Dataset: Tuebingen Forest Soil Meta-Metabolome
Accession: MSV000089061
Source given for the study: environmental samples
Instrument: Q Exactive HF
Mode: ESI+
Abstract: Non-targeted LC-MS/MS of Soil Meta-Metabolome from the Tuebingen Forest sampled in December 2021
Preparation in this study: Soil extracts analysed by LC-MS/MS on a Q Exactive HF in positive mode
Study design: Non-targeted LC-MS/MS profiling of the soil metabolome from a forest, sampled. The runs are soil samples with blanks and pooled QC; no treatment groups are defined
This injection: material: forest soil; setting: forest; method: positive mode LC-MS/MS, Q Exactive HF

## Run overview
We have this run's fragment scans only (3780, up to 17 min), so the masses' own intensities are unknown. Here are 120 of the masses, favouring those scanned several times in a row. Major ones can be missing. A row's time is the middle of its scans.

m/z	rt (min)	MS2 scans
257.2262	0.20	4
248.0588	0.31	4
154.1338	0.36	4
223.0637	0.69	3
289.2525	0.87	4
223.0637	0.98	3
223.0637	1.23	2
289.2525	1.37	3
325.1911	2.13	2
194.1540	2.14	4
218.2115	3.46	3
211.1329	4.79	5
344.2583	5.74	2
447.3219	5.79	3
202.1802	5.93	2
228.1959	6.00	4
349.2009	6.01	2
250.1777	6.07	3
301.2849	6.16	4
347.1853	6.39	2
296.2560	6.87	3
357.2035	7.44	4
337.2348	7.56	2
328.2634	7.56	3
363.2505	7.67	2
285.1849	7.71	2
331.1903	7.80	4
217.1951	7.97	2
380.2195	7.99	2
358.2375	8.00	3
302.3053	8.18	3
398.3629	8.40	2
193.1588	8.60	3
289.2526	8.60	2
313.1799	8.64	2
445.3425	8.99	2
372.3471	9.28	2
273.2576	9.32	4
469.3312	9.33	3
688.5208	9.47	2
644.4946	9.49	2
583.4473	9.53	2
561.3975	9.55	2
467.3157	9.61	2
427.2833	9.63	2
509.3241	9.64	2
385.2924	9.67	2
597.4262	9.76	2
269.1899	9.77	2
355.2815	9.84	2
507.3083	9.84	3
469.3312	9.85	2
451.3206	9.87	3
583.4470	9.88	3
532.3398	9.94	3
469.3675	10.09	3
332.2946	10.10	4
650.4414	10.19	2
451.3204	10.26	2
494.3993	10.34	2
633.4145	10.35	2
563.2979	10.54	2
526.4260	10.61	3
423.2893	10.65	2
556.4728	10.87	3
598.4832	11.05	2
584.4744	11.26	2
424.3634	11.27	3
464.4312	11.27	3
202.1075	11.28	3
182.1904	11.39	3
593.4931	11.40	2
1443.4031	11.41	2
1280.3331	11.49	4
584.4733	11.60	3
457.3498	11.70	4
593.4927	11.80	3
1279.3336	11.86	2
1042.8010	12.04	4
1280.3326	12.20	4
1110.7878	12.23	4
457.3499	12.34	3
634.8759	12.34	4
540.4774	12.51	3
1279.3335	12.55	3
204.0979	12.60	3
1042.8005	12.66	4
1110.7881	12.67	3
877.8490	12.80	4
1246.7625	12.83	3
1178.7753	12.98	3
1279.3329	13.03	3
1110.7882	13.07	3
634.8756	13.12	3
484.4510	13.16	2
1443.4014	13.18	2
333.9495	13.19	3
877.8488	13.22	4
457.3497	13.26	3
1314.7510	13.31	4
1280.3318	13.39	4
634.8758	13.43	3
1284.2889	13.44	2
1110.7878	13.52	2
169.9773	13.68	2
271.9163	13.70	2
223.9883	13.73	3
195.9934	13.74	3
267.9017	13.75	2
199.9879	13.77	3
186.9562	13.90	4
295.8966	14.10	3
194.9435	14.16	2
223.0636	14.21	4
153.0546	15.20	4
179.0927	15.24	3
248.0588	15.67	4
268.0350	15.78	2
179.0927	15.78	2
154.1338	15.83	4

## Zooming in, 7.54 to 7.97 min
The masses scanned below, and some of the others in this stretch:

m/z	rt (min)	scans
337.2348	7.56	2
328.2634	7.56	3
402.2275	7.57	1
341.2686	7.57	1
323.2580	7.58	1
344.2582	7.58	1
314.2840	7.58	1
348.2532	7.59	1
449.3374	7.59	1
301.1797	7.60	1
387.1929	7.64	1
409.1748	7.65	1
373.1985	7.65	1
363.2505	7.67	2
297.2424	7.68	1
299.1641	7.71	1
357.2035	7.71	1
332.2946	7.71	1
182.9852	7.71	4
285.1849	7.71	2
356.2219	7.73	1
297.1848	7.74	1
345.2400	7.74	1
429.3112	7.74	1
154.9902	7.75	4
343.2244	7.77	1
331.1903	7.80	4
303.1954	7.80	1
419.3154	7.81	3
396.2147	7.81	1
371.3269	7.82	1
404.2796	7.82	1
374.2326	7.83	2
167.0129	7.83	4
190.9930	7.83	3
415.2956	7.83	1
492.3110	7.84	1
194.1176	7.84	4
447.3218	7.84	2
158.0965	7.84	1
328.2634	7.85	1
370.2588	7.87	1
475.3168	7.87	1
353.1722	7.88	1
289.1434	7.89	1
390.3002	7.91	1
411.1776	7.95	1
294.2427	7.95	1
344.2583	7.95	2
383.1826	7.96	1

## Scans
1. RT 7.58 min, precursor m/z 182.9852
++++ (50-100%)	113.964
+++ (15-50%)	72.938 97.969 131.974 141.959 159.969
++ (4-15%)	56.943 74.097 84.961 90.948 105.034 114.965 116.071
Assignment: Reads as inorganic or metal-containing ion.

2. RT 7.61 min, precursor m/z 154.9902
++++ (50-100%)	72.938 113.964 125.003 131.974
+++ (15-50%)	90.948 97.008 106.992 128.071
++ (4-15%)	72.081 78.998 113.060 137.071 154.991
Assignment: Reads as iron adduct ion (FeC4H7N2O+).

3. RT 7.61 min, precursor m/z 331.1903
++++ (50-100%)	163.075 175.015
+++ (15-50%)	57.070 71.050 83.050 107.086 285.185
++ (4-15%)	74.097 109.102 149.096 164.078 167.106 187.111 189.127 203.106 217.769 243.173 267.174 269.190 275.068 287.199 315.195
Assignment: C20H27O4+; most likely C20H26O4 as [M+H]+. No structure assigned.
Annotated peaks: 285.185 C19H25O2+; 269.190 C19H25O+; 267.174 C19H23O+; 187.111 C13H15O+; 167.106 C10H15O2+; 163.075 C10H11O2+; 149.096 C10H13O+; 109.102 C8H13+; 107.086 C8H11+; 83.050 C5H7O+; 71.050 C4H7O+; 57.070 C4H9+
Structure candidates for C20H26O4 [M+H]+, most likely first: 15-Hydroxy-7-oxodehydroabietic acid, CC(C)(O)c1ccc2c(c1)C(=O)CC1C(C)(C(=O)O)CCCC21C: 10%; CC(C)C1=CC(=O)C2=C(CCC3C(C)(C(=O)O)CCCC23C)C1=O: 4%; none of these: 86%

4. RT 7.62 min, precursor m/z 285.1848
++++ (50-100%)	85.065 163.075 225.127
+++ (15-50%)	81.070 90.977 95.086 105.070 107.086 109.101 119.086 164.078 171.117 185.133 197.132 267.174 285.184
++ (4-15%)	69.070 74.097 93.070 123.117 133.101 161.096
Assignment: Composition C19H25O2+; not identified further.
Annotated peaks: 285.184 C19H25O2+ (precursor); 267.174 C19H23O+; 225.127 C16H17O+; 197.132 C15H17+; 185.133 C14H17+; 171.117 C13H15+; 163.075 C10H11O2+; 161.096 C11H13O+; 123.117 C9H15+; 119.086 C9H11+; 109.101 C8H13+; 107.086 C8H11+; 105.070 C8H9+; 95.086 C7H11+; 93.070 C7H9+; 85.065 C5H9O+; 81.070 C6H9+; 69.070 C5H9+

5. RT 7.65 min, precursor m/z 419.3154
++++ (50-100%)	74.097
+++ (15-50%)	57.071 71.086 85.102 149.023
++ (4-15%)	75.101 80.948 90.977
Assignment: Composition C26H43O4+; not identified further. Class: Benzene and substituted derivatives.
Annotated peaks: 149.023 C8H5O3+; 85.102 C6H13+; 71.086 C5H11+; 57.071 C4H9+

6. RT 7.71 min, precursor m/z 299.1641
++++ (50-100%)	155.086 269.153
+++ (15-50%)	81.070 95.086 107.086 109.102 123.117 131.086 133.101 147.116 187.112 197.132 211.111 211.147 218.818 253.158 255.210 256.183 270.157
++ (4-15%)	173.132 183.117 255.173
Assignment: Composition C19H23O3+; not identified further.
Annotated peaks: 269.153 C18H21O2+; 253.158 C18H21O+; 211.111 C15H15O+; 197.132 C15H17+; 187.112 C13H15O+; 183.117 C14H15+; 173.132 C13H17+; 155.086 C12H11+; 147.116 C11H15+; 131.086 C10H11+; 123.117 C9H15+; 109.102 C8H13+; 107.086 C8H11+; 95.086 C7H11+; 81.070 C6H9+

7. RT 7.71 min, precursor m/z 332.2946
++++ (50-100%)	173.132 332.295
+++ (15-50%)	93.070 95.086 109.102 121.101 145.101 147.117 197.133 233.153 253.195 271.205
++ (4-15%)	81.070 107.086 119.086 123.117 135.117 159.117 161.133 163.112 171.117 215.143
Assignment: Tentative composition C22H38NO+.
Annotated peaks: 332.295 C22H38NO+ (precursor); 173.132 C13H17+; 171.117 C13H15+; 163.112 C11H15O+; 161.133 C12H17+; 159.117 C12H15+; 147.117 C11H15+; 145.101 C11H13+; 135.117 C10H15+; 123.117 C9H15+; 119.086 C9H11+; 109.102 C8H13+; 107.086 C8H11+; 95.086 C7H11+; 93.070 C7H9+; 81.070 C6H9+
Structure candidates for C22H37NO [M+H]+, most likely first: CNC(C)C1CCC2C3CC=C4CC(O)CCC4(C)C3CCC12C: 20%; CC(CN)C1CCC2C3CC=C4CC(O)CCC4(C)C3CCC12C: 11%; CC(N)C1C(C)CC2C3CC=C4CC(O)CCC4(C)C3CCC21C: 9%; none of these: 60%

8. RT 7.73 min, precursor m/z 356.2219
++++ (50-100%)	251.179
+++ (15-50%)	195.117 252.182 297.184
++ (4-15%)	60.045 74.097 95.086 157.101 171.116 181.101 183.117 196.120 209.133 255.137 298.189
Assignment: Composition C22H30NO3+; not identified further.
Annotated peaks: 297.184 C20H25O2+; 255.137 C17H19O2+; 251.179 C19H23+; 209.133 C16H17+; 195.117 C15H15+; 183.117 C14H15+; 181.101 C14H13+; 171.116 C13H15+; 157.101 C12H13+; 95.086 C7H11+; 74.097 C4H12N+; 60.045 C2H6NO+

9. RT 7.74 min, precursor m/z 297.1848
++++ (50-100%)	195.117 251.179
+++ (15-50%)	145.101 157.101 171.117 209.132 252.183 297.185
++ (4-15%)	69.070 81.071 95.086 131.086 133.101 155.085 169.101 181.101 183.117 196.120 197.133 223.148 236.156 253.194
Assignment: Composition C20H25O2+; not identified further.
Annotated peaks: 297.185 C20H25O2+ (precursor); 251.179 C19H23+; 223.148 C17H19+; 209.132 C16H17+; 197.133 C15H17+; 195.117 C15H15+; 183.117 C14H15+; 181.101 C14H13+; 171.117 C13H15+; 169.101 C13H13+; 157.101 C12H13+; 155.085 C12H11+; 145.101 C11H13+; 131.086 C10H11+; 95.086 C7H11+; 81.071 C6H9+; 69.070 C5H9+

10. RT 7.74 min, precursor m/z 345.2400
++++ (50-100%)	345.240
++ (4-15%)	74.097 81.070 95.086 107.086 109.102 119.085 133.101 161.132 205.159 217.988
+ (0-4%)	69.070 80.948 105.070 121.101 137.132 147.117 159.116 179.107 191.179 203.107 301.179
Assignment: C20H34NaO3+; most likely C20H34O3 as [M+Na]+. No structure assigned. This scan alone may not settle the call.
Annotated peaks: 345.240 C20H34NaO3+ (precursor); 205.159 C14H21O+; 191.179 C14H23+; 179.107 C11H15O2+; 161.132 C12H17+; 159.116 C12H15+; 147.117 C11H15+; 137.132 C10H17+; 119.085 C9H11+; 109.102 C8H13+; 107.086 C8H11+; 105.070 C8H9+; 95.086 C7H11+; 81.070 C6H9+; 69.070 C5H9+

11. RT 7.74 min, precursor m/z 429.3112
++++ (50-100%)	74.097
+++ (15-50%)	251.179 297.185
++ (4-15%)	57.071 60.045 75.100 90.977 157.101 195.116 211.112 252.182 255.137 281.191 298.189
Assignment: Formula candidates: C26H41N2O3+ 0.56. Top candidate: [M+H]+ of C26H40N2O3. Assuming C26H41N2O3+: fragments: 297.185 C20H25O2+, 281.191 C20H25O+, 251.179 C19H23+, 211.112 C15H15O+, 195.116 C15H15+, 157.101 C12H13+, 74.097 C4H12N+, 60.045 C2H6NO+, 57.071 C4H9+. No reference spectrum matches.

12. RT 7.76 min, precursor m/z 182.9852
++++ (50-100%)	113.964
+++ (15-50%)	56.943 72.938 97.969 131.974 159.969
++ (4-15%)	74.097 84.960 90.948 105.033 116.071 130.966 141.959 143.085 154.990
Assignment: Reads as inorganic or metal-containing ion.

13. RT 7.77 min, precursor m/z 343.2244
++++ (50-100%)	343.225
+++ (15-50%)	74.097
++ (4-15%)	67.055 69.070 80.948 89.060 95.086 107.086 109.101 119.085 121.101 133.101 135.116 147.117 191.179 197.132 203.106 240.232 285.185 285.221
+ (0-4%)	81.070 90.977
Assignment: C20H32NaO3+; most likely C20H32O3 as [M+Na]+. No structure assigned. This ion alone may not settle the call.
Annotated peaks: 343.225 C20H32NaO3+ (precursor); 285.221 C20H29O+; 203.106 C13H15O2+; 191.179 C14H23+; 147.117 C11H15+; 135.116 C10H15+; 119.085 C9H11+; 109.101 C8H13+; 107.086 C8H11+; 95.086 C7H11+; 81.070 C6H9+; 69.070 C5H9+; 67.055 C5H7+

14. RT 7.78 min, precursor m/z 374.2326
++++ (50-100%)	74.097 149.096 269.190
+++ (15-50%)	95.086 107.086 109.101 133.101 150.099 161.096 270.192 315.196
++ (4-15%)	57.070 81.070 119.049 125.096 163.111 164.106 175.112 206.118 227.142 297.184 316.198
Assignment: Composition C22H32NO4+; not identified further.
Annotated peaks: 315.196 C20H27O3+; 269.190 C19H25O+; 206.118 C12H16NO2+; 175.112 C12H15O+; 164.106 C10H14NO+; 161.096 C11H13O+; 149.096 C10H13O+; 125.096 C8H13O+; 119.049 C8H7O+; 109.101 C8H13+; 107.086 C8H11+; 95.086 C7H11+; 81.070 C6H9+; 74.097 C4H12N+; 57.070 C4H9+

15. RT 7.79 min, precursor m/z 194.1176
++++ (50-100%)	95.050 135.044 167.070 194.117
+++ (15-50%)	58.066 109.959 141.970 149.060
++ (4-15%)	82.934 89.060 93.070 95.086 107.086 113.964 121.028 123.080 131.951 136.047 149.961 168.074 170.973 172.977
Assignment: C11H16NO2+; most likely C11H15NO2 as [M+H]+. No structure assigned.
Annotated peaks: 194.117 C11H16NO2+ (precursor); 149.060 C9H9O2+; 135.044 C8H7O2+; 123.080 C8H11O+; 121.028 C7H5O2+; 107.086 C8H11+; 95.086 C7H11+; 95.050 C6H7O+; 93.070 C7H9+; 58.066 C3H8N+

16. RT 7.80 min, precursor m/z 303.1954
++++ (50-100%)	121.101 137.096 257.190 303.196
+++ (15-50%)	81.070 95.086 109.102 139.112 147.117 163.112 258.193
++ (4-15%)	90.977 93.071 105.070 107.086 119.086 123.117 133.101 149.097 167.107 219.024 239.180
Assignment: C19H27O3+; most likely C19H26O3 as [M+H]+. No structure assigned. Class: Prenol lipids.
Annotated peaks: 303.196 C19H27O3+ (precursor); 257.190 C18H25O+; 239.180 C18H23+; 167.107 C10H15O2+; 163.112 C11H15O+; 149.097 C10H13O+; 147.117 C11H15+; 139.112 C9H15O+; 137.096 C9H13O+; 123.117 C9H15+; 119.086 C9H11+; 109.102 C8H13+; 107.086 C8H11+; 105.070 C8H9+; 95.086 C7H11+; 93.071 C7H9+; 81.070 C6H9+
Structure candidates for C19H26O3 [M+H]+, most likely first: CC1(C(=O)O)CCCC2(C)C3=CCC4CC3(CCC12)CC4=O: 14%; CC12CCCC3(COC1=O)C1CCC4CC1(CCC23)CC4=O: 10%; CC12CCCC3(OC1=O)C2CCC12CC(=O)C(CCC13C)C2: 5%; none of these: 71%

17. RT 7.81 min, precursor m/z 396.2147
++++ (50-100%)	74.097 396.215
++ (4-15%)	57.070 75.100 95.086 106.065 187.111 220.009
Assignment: C22H31NNaO4+; most likely C22H31NO4 as [M+Na]+. No structure assigned. This scan alone may not settle the call.
Annotated peaks: 396.215 C22H31NNaO4+ (precursor); 187.111 C11H16NaO+; 106.065 C7H8N+; 95.086 C7H11+; 74.097 C4H12N+; 57.070 C4H9+

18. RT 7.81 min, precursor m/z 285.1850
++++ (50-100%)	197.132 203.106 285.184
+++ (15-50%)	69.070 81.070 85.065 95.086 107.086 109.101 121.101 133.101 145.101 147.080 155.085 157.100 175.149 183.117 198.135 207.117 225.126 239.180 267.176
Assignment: Composition C19H25O2+; not identified further.
Annotated peaks: 285.184 C19H25O2+ (precursor); 267.176 C19H23O+; 239.180 C18H23+; 207.117 C16H15+; 203.106 C13H15O2+; 197.132 C15H17+; 183.117 C14H15+; 175.149 C13H19+; 157.100 C12H13+; 155.085 C12H11+; 147.080 C10H11O+; 145.101 C11H13+; 109.101 C8H13+; 107.086 C8H11+; 95.086 C7H11+; 85.065 C5H9O+; 81.070 C6H9+; 69.070 C5H9+

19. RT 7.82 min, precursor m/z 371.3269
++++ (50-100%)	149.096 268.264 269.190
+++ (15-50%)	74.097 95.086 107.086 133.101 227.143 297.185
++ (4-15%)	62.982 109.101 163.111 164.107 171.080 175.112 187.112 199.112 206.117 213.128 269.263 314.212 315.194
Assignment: Tentative composition C21H43N2O3+. This scan alone may not settle the call.
Annotated peaks: 268.264 C17H34NO+; 187.112 C13H15O+; 175.112 C12H15O+; 164.107 C10H14NO+; 163.111 C11H15O+; 149.096 C10H13O+; 109.101 C8H13+; 107.086 C8H11+; 95.086 C7H11+; 74.097 C4H12N+

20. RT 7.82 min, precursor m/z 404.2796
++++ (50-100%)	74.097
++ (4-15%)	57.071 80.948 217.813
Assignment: Tentative composition C24H38NO4+. This ion alone may not settle the call.
Annotated peaks: 74.097 C4H12N+; 57.071 C4H9+

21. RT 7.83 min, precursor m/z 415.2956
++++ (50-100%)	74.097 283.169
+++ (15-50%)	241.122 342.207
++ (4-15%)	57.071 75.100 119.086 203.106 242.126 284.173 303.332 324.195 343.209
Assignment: Tentative composition C25H39N2O3+. This ion alone may not settle the call.
Annotated peaks: 342.207 C21H28NO3+; 283.169 C19H23O2+; 241.122 C16H17O2+; 203.106 C13H15O2+; 119.086 C9H11+; 74.097 C4H12N+; 57.071 C4H9+

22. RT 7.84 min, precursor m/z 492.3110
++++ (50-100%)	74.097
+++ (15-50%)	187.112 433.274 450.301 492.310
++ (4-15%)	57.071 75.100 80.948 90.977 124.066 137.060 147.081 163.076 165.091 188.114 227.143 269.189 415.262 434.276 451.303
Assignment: Mass differences fit C2H2O to 450.301. By mass alone: 165.091 C10H13O2+. No confident formula. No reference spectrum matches.

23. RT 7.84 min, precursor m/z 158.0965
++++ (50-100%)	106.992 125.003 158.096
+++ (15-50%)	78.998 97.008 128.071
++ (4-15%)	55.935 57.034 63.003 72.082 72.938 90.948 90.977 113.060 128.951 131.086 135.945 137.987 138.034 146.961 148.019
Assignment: No confident formula. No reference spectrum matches.

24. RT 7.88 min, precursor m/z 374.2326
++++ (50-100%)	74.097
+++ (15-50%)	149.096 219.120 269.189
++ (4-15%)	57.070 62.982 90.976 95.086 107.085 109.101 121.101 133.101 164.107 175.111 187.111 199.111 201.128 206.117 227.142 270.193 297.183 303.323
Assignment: Composition C22H32NO4+; not identified further.
Annotated peaks: 201.128 C14H17O+; 199.111 C14H15O+; 187.111 C13H15O+; 175.111 C12H15O+; 164.107 C10H14NO+; 149.096 C10H13O+; 109.101 C8H13+; 107.085 C8H11+; 95.086 C7H11+; 57.070 C4H9+

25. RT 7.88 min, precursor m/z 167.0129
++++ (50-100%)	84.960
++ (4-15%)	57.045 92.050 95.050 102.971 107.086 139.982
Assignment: Reads as inorganic or metal-containing ion.

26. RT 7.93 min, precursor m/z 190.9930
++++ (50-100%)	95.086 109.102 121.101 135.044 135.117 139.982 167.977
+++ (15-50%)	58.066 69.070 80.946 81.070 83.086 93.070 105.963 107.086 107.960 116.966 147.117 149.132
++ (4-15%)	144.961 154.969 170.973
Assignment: Reads as inorganic or metal-containing ion. This scan alone may not settle the call.

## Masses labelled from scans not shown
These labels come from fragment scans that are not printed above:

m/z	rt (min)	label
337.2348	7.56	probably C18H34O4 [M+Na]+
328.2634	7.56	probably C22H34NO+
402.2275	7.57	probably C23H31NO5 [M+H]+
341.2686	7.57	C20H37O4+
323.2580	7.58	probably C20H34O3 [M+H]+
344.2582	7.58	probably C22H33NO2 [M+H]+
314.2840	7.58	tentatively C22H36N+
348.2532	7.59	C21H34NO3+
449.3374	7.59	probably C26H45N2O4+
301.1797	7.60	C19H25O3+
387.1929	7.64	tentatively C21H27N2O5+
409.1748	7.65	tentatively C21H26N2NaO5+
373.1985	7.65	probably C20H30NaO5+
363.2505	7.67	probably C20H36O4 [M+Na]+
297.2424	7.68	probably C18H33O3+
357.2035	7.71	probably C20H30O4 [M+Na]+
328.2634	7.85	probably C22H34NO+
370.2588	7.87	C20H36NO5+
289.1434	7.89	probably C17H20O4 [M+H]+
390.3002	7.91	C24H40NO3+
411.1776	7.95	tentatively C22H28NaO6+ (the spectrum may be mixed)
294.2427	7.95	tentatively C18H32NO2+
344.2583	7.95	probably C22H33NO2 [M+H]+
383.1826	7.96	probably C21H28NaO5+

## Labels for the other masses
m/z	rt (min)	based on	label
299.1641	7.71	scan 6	C19H23O3+
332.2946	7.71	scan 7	tentatively C22H38NO+
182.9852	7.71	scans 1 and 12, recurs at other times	probably an inorganic or metal-containing ion (perhaps background, or a peak's tail)
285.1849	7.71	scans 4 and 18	C19H25O2+
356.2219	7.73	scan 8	C22H30NO3+
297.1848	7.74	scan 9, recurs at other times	C20H25O2+ (perhaps background, or a peak's tail)
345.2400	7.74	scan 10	probably C20H34O3 [M+Na]+
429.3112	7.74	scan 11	unassigned
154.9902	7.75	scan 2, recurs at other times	probably an iron adduct ion (perhaps background, or a peak's tail)
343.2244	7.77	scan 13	probably C20H32O3 [M+Na]+
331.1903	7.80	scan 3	probably C20H26O4 [M+H]+
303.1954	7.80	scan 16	probably C19H26O3 [M+H]+
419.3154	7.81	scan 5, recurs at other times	C26H43O4+ (perhaps background, or a peak's tail)
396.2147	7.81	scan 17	probably C22H31NO4 [M+Na]+
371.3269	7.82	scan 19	tentatively C21H43N2O3+
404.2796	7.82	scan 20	tentatively C24H38NO4+
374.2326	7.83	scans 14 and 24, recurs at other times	C22H32NO4+ (perhaps background, or a peak's tail)
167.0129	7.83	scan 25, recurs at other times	probably an inorganic or metal-containing ion (perhaps background, or a peak's tail)
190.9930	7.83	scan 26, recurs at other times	probably an inorganic or metal-containing ion (perhaps background, or a peak's tail)
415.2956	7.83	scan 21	tentatively C25H39N2O3+
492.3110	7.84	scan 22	unassigned
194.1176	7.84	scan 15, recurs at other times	probably C11H15NO2 [M+H]+ (perhaps background, or a peak's tail)
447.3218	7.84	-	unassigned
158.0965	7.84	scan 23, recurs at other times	unassigned (perhaps background, or a peak's tail)
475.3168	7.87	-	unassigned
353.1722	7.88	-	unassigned